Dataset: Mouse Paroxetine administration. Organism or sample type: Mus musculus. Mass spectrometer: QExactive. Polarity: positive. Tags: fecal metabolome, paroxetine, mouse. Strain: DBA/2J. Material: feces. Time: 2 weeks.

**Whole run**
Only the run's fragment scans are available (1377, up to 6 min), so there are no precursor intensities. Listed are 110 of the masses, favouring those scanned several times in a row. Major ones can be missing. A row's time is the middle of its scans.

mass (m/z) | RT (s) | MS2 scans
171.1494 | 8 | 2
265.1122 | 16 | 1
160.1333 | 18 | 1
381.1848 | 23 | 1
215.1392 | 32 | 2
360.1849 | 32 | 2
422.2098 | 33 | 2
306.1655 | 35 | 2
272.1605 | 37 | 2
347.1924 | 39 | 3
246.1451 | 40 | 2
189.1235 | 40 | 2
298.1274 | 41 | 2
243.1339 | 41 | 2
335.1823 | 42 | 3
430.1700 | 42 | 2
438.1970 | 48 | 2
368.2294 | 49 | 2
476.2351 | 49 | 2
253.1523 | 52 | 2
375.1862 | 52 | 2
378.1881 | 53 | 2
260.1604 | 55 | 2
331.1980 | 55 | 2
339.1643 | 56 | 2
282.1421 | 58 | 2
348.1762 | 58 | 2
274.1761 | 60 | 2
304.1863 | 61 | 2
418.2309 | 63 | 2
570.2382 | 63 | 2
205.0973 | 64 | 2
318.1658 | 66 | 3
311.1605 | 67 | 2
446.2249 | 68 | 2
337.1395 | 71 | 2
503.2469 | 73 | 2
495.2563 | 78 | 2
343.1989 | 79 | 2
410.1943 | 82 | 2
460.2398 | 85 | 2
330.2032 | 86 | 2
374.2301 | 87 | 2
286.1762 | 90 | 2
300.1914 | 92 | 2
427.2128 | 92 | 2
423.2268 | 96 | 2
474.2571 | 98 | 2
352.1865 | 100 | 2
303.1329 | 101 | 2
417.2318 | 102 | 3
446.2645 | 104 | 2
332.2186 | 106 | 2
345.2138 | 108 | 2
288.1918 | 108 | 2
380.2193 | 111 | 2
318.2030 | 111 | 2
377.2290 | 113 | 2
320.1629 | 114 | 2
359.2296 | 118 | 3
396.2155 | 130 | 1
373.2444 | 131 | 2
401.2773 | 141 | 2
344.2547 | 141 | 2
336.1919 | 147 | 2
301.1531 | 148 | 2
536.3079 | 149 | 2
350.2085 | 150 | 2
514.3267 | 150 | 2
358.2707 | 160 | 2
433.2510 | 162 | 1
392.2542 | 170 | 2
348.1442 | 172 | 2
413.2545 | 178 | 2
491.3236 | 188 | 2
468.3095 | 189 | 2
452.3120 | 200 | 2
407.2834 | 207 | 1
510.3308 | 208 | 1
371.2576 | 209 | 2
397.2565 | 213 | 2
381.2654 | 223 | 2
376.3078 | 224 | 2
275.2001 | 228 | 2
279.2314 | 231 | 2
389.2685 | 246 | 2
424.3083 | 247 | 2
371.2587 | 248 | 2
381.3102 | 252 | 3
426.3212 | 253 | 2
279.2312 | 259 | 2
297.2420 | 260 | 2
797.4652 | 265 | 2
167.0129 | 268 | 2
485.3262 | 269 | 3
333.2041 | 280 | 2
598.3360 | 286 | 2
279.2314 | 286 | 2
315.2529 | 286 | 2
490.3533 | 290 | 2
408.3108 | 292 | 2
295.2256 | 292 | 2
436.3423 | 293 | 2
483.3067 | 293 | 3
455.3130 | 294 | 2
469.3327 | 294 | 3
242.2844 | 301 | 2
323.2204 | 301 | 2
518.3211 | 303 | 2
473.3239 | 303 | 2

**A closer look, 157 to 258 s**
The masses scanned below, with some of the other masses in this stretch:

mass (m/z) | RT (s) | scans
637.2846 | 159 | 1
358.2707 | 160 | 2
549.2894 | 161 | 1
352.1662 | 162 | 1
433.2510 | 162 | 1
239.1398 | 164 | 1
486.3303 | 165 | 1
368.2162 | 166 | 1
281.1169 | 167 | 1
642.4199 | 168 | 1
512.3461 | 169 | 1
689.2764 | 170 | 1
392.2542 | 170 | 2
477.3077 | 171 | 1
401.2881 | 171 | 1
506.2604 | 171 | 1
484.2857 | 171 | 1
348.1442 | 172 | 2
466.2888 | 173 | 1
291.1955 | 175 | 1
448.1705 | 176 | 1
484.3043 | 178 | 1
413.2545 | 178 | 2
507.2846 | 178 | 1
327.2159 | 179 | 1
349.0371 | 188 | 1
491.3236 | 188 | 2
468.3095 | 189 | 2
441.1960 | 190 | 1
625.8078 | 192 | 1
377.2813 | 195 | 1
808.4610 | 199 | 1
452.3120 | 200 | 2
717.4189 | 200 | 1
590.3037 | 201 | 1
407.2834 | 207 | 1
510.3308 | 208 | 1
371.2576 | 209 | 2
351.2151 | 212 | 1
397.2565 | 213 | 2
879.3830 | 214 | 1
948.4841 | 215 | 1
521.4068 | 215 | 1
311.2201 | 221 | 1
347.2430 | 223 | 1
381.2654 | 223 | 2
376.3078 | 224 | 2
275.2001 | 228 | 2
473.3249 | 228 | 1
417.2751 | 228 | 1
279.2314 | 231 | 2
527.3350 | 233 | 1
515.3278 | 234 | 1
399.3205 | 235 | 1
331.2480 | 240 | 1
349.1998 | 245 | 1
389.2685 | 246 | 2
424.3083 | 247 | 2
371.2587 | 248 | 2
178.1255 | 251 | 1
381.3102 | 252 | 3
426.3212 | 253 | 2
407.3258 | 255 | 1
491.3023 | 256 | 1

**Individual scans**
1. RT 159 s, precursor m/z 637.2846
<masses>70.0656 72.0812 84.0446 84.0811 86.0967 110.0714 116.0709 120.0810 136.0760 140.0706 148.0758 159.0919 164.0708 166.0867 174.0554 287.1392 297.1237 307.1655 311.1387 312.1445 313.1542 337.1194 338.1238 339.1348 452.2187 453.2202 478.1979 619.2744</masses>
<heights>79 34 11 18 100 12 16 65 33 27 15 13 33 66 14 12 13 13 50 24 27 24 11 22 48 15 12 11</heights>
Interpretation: Likely formula C33H40N4O9 ([M+H]+, ion C33H41N4O9+). Confidence 0.92. Likely class: Tetrapyrroles and derivatives.
Peak formulas, by exact mass: 70.0656 C4H8N+ | 72.0812 C4H10N+ | 84.0446 C4H6NO+ | 84.0811 C5H10N+ | 86.0967 C5H12N+ | 110.0714 C5H8N3+ | 116.0709 C5H10NO2+ | 136.0760 C8H10NO+ | 140.0706 C7H10NO2+ | 148.0758 C9H10NO+ | 159.0919 C10H11N2+ | 164.0708 C9H10NO2+ | 166.0867 C9H12NO2+ | 174.0554 C10H8NO2+ | 287.1392 C16H19N2O3+ | 297.1237 C17H17N2O3+ | 307.1655 C16H23N2O4+ | 311.1387 C18H19N2O3+ | 313.1542 C18H21N2O3+ | 337.1194 C19H17N2O4+ | 339.1348 C19H19N2O4+ | 452.2187 C25H30N3O5+ | 478.1979 C26H28N3O6+ | 619.2744 C33H39N4O8+ (H2O lost)

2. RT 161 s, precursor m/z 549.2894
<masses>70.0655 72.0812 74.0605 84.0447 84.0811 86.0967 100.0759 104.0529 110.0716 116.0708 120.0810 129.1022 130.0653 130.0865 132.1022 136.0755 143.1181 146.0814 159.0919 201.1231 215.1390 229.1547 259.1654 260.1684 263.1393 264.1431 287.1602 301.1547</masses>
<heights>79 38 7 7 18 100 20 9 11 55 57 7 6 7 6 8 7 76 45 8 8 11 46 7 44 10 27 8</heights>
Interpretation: Likely formula C27H40N4O8 ([M+H]+, ion C27H41N4O8+). Confidence 0.70.
Peak formulas, by exact mass: 70.0655 C4H8N+ | 72.0812 C4H10N+ | 74.0605 C3H8NO+ | 84.0447 C4H6NO+ | 84.0811 C5H10N+ | 86.0967 C5H12N+ | 100.0759 C5H10NO+ | 110.0716 C5H8N3+ | 116.0708 C5H10NO2+ | 130.0653 C9H8N+ | 130.0865 C6H12NO2+ | 132.1022 C6H14NO2+ | 136.0755 C8H10NO+ | 143.1181 C7H15N2O+ | 146.0814 C6H12NO3+ | 159.0919 C10H11N2+ | 201.1231 C9H17N2O3+ | 215.1390 C10H19N2O3+ | 229.1547 C11H21N2O3+ | 259.1654 C12H23N2O4+ | 263.1393 C14H19N2O3+ | 287.1602 C13H23N2O5+ | 301.1547 C17H21N2O3+

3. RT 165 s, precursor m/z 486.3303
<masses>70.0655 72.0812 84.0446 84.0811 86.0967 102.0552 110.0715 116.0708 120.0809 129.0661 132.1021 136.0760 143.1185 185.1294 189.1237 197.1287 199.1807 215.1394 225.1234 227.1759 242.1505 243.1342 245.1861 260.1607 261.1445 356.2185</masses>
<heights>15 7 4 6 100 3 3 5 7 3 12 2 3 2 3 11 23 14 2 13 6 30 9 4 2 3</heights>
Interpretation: Ion formula C23H44N5O6+; adduct and structure open. Confidence 0.90.
Peak formulas, by exact mass: 70.0655 C4H8N+ | 72.0812 C4H10N+ | 84.0811 C5H10N+ | 86.0967 C5H12N+ | 116.0708 C5H10NO2+ | 132.1021 C6H14NO2+ | 197.1287 C10H17N2O2+ | 199.1807 C11H23N2O+ | 215.1394 C10H19N2O3+ | 227.1759 C12H23N2O2+ | 242.1505 C11H20N3O3+ | 243.1342 C11H19N2O4+ | 245.1861 C12H25N2O3+ | 260.1607 C11H22N3O4+

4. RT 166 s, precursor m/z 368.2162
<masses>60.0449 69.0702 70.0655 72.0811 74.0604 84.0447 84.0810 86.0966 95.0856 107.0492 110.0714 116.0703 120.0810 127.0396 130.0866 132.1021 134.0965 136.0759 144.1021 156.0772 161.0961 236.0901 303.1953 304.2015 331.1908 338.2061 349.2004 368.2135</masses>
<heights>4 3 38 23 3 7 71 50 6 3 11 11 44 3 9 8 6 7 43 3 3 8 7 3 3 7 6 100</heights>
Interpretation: Small ions: 136.0759 C8H10NO+, 134.0965 C9H12N+, 130.0866 C6H12NO2+, 116.0703 C5H10NO2+, 95.0856 C7H11+, 86.0966 C5H12N+, 84.0810 C5H10N+, 84.0447 C4H6NO+, 72.0811 C4H10N+, 70.0655 C4H8N+, 60.0449 C2H6NO+.

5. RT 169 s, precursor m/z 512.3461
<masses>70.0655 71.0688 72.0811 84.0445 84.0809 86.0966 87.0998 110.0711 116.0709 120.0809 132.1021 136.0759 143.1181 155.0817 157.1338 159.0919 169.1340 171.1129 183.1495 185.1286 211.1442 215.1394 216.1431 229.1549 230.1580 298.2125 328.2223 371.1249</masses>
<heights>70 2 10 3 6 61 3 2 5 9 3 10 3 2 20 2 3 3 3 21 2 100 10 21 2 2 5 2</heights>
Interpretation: Likely formula C25H45N5O6 ([M+H]+, ion C25H46N5O6+). Confidence 0.96. Likely class: Polypeptides.
Peak formulas, by exact mass: 70.0655 C4H8N+ | 72.0811 C4H10N+ | 84.0809 C5H10N+ | 86.0966 C5H12N+ | 116.0709 C5H10NO2+ | 136.0759 C8H10NO+ | 157.1338 C8H17N2O+ | 185.1286 C9H17N2O2+ | 215.1394 C10H19N2O3+ | 229.1549 C11H21N2O3+ | 328.2223 C16H30N3O4+

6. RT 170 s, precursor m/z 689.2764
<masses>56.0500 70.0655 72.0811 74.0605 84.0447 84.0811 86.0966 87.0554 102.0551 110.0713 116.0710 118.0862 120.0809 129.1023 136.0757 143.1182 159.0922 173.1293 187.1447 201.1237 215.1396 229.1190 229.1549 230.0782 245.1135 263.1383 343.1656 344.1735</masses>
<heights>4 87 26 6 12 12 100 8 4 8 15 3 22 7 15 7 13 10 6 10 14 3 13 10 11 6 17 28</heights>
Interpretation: The ion is best explained as C22H49N4O18S+.
Peak formulas, by exact mass: 70.0655 C4H8N+ | 72.0811 C4H10N+ | 74.0605 C3H8NO+ | 84.0447 C4H6NO+ | 84.0811 C5H10N+ | 86.0966 C5H12N+ | 87.0554 C3H7N2O+ | 110.0713 C5H8N3+ | 116.0710 C5H10NO2+ | 136.0757 C8H10NO+ | 143.1182 C7H15N2O+ | 159.0922 C10H11N2+ | 173.1293 C8H17N2O2+ | 187.1447 C9H19N2O2+ | 201.1237 C9H17N2O3+ | 215.1396 C10H19N2O3+ | 229.1549 C11H21N2O3+ | 230.0782 C8H12N3O5+ | 245.1135 C10H17N2O5+ | 263.1383 C14H19N2O3+ | 344.1735 C13H30NO7S+

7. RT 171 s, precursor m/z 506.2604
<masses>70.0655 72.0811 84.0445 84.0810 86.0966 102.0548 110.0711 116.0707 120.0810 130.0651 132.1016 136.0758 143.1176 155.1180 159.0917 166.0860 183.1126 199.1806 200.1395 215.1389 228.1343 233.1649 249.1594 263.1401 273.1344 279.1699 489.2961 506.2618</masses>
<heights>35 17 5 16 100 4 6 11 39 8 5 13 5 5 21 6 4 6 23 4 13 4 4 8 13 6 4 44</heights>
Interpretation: Small ions: 159.0917 C10H11N2+, 130.0651 C9H8N+, 116.0707 C5H10NO2+, 110.0711 C5H8N3+, 86.0966 C5H12N+, 84.0810 C5H10N+, 84.0445 C4H6NO+, 72.0811 C4H10N+, 70.0655 C4H8N+.

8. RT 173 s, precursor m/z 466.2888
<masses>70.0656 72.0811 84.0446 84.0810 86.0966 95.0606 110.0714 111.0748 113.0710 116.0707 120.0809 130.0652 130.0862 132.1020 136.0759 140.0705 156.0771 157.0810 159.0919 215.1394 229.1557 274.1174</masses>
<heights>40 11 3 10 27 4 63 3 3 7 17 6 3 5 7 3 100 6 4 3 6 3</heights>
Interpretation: Best ion formula, uncertain: C24H40N3O6+. Confidence 0.53.
Peak formulas, by exact mass: 70.0656 C4H8N+ | 72.0811 C4H10N+ | 84.0810 C5H10N+ | 86.0966 C5H12N+ | 95.0606 C5H7N2+ | 110.0714 C5H8N3+ | 116.0707 C5H10NO2+ | 130.0652 C9H8N+ | 132.1020 C6H14NO2+ | 136.0759 C8H10NO+ | 156.0771 C6H10N3O2+ | 229.1557 C11H21N2O3+

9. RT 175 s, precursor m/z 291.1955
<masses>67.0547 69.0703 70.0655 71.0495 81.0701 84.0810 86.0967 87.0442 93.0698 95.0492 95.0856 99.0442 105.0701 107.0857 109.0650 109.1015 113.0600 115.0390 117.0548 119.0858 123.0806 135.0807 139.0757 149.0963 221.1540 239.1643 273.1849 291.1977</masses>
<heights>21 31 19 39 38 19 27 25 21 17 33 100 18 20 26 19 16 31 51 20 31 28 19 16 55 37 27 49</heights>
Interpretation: The ion is best explained as C18H27O3+.
Peak formulas, by exact mass: 67.0547 C5H7+ | 69.0703 C5H9+ | 71.0495 C4H7O+ | 81.0701 C6H9+ | 87.0442 C4H7O2+ | 93.0698 C7H9+ | 95.0492 C6H7O+ | 95.0856 C7H11+ | 99.0442 C5H7O2+ | 105.0701 C8H9+ | 107.0857 C8H11+ | 109.0650 C7H9O+ | 109.1015 C8H13+ | 113.0600 C6H9O2+ | 115.0390 C5H7O3+ | 117.0548 C5H9O3+ | 119.0858 C9H11+ | 123.0806 C8H11O+ | 135.0807 C9H11O+ | 139.0757 C8H11O2+ | 149.0963 C10H13O+ | 221.1540 C14H21O2+ (C4H6O lost) | 239.1643 C14H23O3+ (C4H4 lost) | 273.1849 C18H25O2+ (H2O lost) | 291.1977 C18H27O3+ precursor

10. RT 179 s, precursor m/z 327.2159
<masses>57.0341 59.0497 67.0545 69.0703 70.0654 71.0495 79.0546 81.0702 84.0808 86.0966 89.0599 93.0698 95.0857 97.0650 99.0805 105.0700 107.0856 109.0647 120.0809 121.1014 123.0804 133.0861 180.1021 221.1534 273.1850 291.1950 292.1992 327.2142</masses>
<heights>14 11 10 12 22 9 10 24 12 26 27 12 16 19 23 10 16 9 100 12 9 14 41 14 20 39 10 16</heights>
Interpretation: Mass differences fit 2 H2O to 291.1950, 3 H2O to 273.1850. Small ions: 133.0861 C6H13O3+, 121.1014 C9H13+, 107.0856 C8H11+, 105.0700 C8H9+, 97.0650 C6H9O+, 95.0857 C7H11+, 93.0698 C7H9+, 89.0599 C4H9O2+, 86.0966 C5H12N+, 84.0808 C5H10N+, 81.0702 C6H9+, 79.0546 C6H7+, 71.0495 C4H7O+, 70.0654 C4H8N+, 69.0703 C5H9+, 67.0545 C5H7+, 59.0497 C3H7O+, 57.0341 C3H5O+.

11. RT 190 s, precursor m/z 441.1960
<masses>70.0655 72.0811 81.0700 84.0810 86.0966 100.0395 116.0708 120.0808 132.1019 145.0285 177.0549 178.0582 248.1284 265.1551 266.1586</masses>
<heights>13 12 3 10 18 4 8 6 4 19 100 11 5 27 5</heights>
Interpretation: Small ions: 116.0708 C5H10NO2+, 86.0966 C5H12N+, 84.0810 C5H10N+, 72.0811 C4H10N+, 70.0655 C4H8N+.

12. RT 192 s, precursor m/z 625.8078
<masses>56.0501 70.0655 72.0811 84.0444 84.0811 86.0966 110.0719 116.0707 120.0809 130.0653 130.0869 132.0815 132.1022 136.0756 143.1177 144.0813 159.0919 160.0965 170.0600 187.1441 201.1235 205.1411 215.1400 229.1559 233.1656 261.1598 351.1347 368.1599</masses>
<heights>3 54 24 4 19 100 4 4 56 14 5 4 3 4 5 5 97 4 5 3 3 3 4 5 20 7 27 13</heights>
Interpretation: Small ions: 159.0919 C10H11N2+, 144.0813 C10H10N+, 130.0653 C9H8N+, 86.0966 C5H12N+, 84.0811 C5H10N+, 72.0811 C4H10N+, 70.0655 C4H8N+.

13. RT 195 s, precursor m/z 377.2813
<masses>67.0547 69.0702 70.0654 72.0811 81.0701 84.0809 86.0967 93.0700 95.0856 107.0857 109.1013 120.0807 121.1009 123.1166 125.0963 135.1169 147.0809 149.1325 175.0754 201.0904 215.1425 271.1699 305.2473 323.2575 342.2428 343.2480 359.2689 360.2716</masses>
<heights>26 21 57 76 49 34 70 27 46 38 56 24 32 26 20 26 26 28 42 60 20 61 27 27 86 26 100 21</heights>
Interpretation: Best ion formula, uncertain: C22H37N2O3+. A better scan would help confirm this. Confidence 0.73.
Peak formulas, by exact mass: 67.0547 C5H7+ | 69.0702 C5H9+ | 70.0654 C4H8N+ | 72.0811 C4H10N+ | 81.0701 C6H9+ | 84.0809 C5H10N+ | 86.0967 C5H12N+ | 93.0700 C7H9+ | 95.0856 C7H11+ | 107.0857 C8H11+ | 109.1013 C8H13+ | 121.1009 C9H13+ | 123.1166 C9H15+ | 125.0963 C8H13O+ | 135.1169 C10H15+ | 147.0809 C10H11O+ | 149.1325 C11H17+ | 175.0754 C11H11O2+ | 201.0904 C13H13O2+ | 215.1425 C15H19O+ | 305.2473 C20H33O2+ (C2H4N2O lost) | 323.2575 C20H35O3+ (C2H2N2 lost) | 342.2428 C22H32NO2+ (H2O + NH3 lost) | 359.2689 C22H35N2O2+ (H2O lost)

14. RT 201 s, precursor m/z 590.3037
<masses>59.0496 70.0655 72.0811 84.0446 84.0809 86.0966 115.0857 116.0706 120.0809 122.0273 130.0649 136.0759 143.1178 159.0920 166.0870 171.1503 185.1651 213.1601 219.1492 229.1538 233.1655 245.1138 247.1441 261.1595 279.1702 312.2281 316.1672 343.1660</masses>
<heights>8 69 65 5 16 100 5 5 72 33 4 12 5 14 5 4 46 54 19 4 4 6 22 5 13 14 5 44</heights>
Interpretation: Small ions: 159.0920 C10H11N2+, 86.0966 C5H12N+, 84.0809 C5H10N+, 84.0446 C4H6NO+, 72.0811 C4H10N+, 70.0655 C4H8N+, 59.0496 C3H7O+.

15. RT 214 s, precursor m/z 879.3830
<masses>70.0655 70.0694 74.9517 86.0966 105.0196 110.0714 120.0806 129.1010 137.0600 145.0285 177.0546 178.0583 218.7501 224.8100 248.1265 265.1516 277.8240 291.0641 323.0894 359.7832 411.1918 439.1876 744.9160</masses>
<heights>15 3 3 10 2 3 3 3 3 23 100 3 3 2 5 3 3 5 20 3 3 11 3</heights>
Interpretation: Small ions: 86.0966 C5H12N+, 70.0655 C4H8N+.

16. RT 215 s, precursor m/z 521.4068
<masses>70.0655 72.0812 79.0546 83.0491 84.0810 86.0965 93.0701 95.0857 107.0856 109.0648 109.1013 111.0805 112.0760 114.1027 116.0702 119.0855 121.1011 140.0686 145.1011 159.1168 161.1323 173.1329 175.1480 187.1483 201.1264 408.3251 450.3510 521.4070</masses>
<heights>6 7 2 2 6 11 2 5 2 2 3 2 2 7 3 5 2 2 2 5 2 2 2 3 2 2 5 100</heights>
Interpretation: Small ions: 173.1329 C13H17+, 161.1323 C12H17+, 159.1168 C12H15+, 145.1011 C11H13+, 121.1011 C9H13+, 119.0855 C9H11+, 116.0702 C5H10NO2+, 112.0760 C6H10NO+, 109.1013 C8H13+, 107.0856 C8H11+, 95.0857 C7H11+, 93.0701 C7H9+, 86.0965 C5H12N+, 84.0810 C5H10N+, 79.0546 C6H7+, 72.0812 C4H10N+, 70.0655 C4H8N+. Tentative formulas, best first: C29H53N4O4+, score 0.17.

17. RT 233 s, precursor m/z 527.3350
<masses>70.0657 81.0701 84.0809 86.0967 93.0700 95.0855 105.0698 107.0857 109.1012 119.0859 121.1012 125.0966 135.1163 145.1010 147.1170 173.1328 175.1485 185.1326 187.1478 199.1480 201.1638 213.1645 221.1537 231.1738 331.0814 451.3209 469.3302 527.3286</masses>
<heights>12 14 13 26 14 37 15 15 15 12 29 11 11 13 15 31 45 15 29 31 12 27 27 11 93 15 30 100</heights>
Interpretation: Small ions: 173.1328 C13H17+, 147.1170 C11H15+, 145.1010 C11H13+, 135.1163 C10H15+, 125.0966 C8H13O+, 121.1012 C9H13+, 119.0859 C9H11+, 109.1012 C8H13+, 107.0857 C8H11+, 105.0698 C8H9+, 95.0855 C7H11+, 93.0700 C7H9+, 86.0967 C5H12N+, 84.0809 C5H10N+, 81.0701 C6H9+, 70.0657 C4H8N+.

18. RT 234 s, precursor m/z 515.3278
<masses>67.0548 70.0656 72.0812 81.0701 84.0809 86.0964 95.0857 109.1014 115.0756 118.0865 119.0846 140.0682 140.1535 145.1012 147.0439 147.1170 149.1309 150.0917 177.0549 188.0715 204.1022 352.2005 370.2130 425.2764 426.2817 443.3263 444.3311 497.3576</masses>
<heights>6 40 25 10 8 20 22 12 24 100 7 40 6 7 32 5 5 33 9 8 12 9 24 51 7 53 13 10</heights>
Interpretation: Small ions: 150.0917 C9H12NO+, 147.1170 C11H15+, 145.1012 C11H13+, 118.0865 C5H12NO2+, 115.0756 C6H11O2+, 109.1014 C8H13+, 95.0857 C7H11+, 86.0964 C5H12N+, 84.0809 C5H10N+, 81.0701 C6H9+, 72.0812 C4H10N+, 70.0656 C4H8N+, 67.0548 C5H7+.

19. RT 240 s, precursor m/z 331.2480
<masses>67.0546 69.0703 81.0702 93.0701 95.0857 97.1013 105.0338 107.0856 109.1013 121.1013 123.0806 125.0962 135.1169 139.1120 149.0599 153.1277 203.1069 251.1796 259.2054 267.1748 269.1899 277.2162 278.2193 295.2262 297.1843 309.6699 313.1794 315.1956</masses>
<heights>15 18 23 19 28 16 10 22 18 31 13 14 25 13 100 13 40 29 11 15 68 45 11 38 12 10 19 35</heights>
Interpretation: Best ion formula, uncertain: C18H35O5+. Confidence 0.55.
Peak formulas, by exact mass: 67.0546 C5H7+ | 69.0703 C5H9+ | 81.0702 C6H9+ | 93.0701 C7H9+ | 95.0857 C7H11+ | 97.1013 C7H13+ | 105.0338 C7H5O+ | 107.0856 C8H11+ | 109.1013 C8H13+ | 121.1013 C9H13+ | 123.0806 C8H11O+ | 125.0962 C8H13O+ | 135.1169 C10H15+ | 139.1120 C9H15O+ | 149.0599 C9H9O2+ | 153.1277 C10H17O+ | 259.2054 C18H27O+ | 277.2162 C18H29O2+ (3 H2O lost) | 295.2262 C18H31O3+ (2 H2O lost)

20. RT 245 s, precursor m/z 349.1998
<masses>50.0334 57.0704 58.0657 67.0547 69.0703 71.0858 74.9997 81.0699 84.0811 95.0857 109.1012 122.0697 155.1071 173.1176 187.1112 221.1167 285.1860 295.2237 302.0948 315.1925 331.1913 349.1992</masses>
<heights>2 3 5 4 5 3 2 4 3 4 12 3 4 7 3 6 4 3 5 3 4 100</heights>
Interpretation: Small ions: 155.1071 C9H15O2+, 109.1012 C8H13+, 95.0857 C7H11+, 84.0811 C5H10N+, 81.0699 C6H9+, 71.0858 C5H11+, 69.0703 C5H9+, 67.0547 C5H7+, 58.0657 C3H8N+, 57.0704 C4H9+.

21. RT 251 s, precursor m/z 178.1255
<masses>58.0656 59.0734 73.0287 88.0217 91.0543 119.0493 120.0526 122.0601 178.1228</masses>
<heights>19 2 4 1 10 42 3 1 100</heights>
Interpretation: Likely formula C11H15NO ([M+H]+, ion C11H16NO+). Confidence 0.90.
Peak formulas, by exact mass: 58.0656 C3H8N+ | 91.0543 C7H7+ (C4H9NO lost) | 119.0493 C8H7O+ (C3H9N lost) | 178.1228 C11H16NO+ precursor

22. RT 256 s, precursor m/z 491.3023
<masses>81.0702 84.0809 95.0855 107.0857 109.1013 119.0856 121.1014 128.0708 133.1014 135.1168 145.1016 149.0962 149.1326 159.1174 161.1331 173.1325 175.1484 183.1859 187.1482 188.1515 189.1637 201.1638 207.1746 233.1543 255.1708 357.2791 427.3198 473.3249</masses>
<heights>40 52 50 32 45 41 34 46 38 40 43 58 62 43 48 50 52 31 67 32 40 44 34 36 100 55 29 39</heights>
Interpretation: Small ions: 173.1325 C13H17+, 161.1331 C12H17+, 159.1174 C12H15+, 149.1326 C11H17+, 145.1016 C11H13+, 135.1168 C10H15+, 133.1014 C10H13+, 128.0708 C6H10NO2+, 121.1014 C9H13+, 119.0856 C9H11+, 109.1013 C8H13+, 107.0857 C8H11+, 95.0855 C7H11+, 84.0809 C5H10N+, 81.0702 C6H9+.

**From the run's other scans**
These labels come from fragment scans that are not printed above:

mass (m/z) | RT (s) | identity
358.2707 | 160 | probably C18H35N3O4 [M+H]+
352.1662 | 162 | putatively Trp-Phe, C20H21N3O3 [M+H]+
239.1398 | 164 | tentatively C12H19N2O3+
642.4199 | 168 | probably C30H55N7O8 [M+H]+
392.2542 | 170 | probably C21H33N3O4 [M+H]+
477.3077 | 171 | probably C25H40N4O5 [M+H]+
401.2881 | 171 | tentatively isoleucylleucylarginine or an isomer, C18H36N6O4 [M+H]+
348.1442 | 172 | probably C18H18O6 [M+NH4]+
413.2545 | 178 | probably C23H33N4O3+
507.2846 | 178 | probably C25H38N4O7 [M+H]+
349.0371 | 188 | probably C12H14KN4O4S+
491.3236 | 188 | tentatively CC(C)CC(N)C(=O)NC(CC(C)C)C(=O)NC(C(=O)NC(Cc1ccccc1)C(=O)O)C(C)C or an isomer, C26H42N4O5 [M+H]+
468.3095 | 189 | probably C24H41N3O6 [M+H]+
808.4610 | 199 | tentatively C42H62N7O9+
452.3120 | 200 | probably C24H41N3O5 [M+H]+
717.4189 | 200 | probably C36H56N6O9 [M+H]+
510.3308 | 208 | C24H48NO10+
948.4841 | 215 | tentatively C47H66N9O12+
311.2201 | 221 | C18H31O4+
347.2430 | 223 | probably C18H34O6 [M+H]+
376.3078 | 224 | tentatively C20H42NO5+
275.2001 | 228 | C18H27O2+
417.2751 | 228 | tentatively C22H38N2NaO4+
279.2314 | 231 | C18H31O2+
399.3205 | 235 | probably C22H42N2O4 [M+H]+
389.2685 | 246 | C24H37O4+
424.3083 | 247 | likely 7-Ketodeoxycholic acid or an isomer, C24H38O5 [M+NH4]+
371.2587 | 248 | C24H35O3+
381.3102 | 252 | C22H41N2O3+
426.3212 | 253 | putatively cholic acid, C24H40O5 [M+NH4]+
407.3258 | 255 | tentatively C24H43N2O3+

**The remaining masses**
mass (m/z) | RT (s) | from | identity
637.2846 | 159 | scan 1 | probably C33H40N4O9 [M+H]+
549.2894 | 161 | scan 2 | probably C27H40N4O8 [M+H]+
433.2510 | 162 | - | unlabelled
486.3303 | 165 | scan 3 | C23H44N5O6+
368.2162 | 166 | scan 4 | unlabelled
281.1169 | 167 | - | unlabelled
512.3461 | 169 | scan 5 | probably C25H45N5O6 [M+H]+
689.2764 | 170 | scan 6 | C22H49N4O18S+
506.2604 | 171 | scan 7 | unlabelled
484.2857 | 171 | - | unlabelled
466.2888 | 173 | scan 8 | tentatively C24H40N3O6+
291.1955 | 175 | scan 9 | C18H27O3+
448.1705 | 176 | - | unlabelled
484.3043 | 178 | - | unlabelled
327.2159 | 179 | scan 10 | unlabelled
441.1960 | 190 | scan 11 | unlabelled
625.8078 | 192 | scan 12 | unlabelled
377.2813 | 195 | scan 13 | tentatively C22H37N2O3+
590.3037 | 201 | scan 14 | unlabelled
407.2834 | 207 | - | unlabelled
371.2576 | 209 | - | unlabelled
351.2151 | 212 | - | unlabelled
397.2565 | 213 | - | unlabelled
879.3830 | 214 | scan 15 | unlabelled
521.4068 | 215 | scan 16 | unlabelled
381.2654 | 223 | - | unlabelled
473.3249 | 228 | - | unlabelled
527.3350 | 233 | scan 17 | unlabelled
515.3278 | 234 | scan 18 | unlabelled
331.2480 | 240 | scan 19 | tentatively C18H35O5+
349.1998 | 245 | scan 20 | unlabelled
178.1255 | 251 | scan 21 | probably C11H15NO [M+H]+
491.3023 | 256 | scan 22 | unlabelled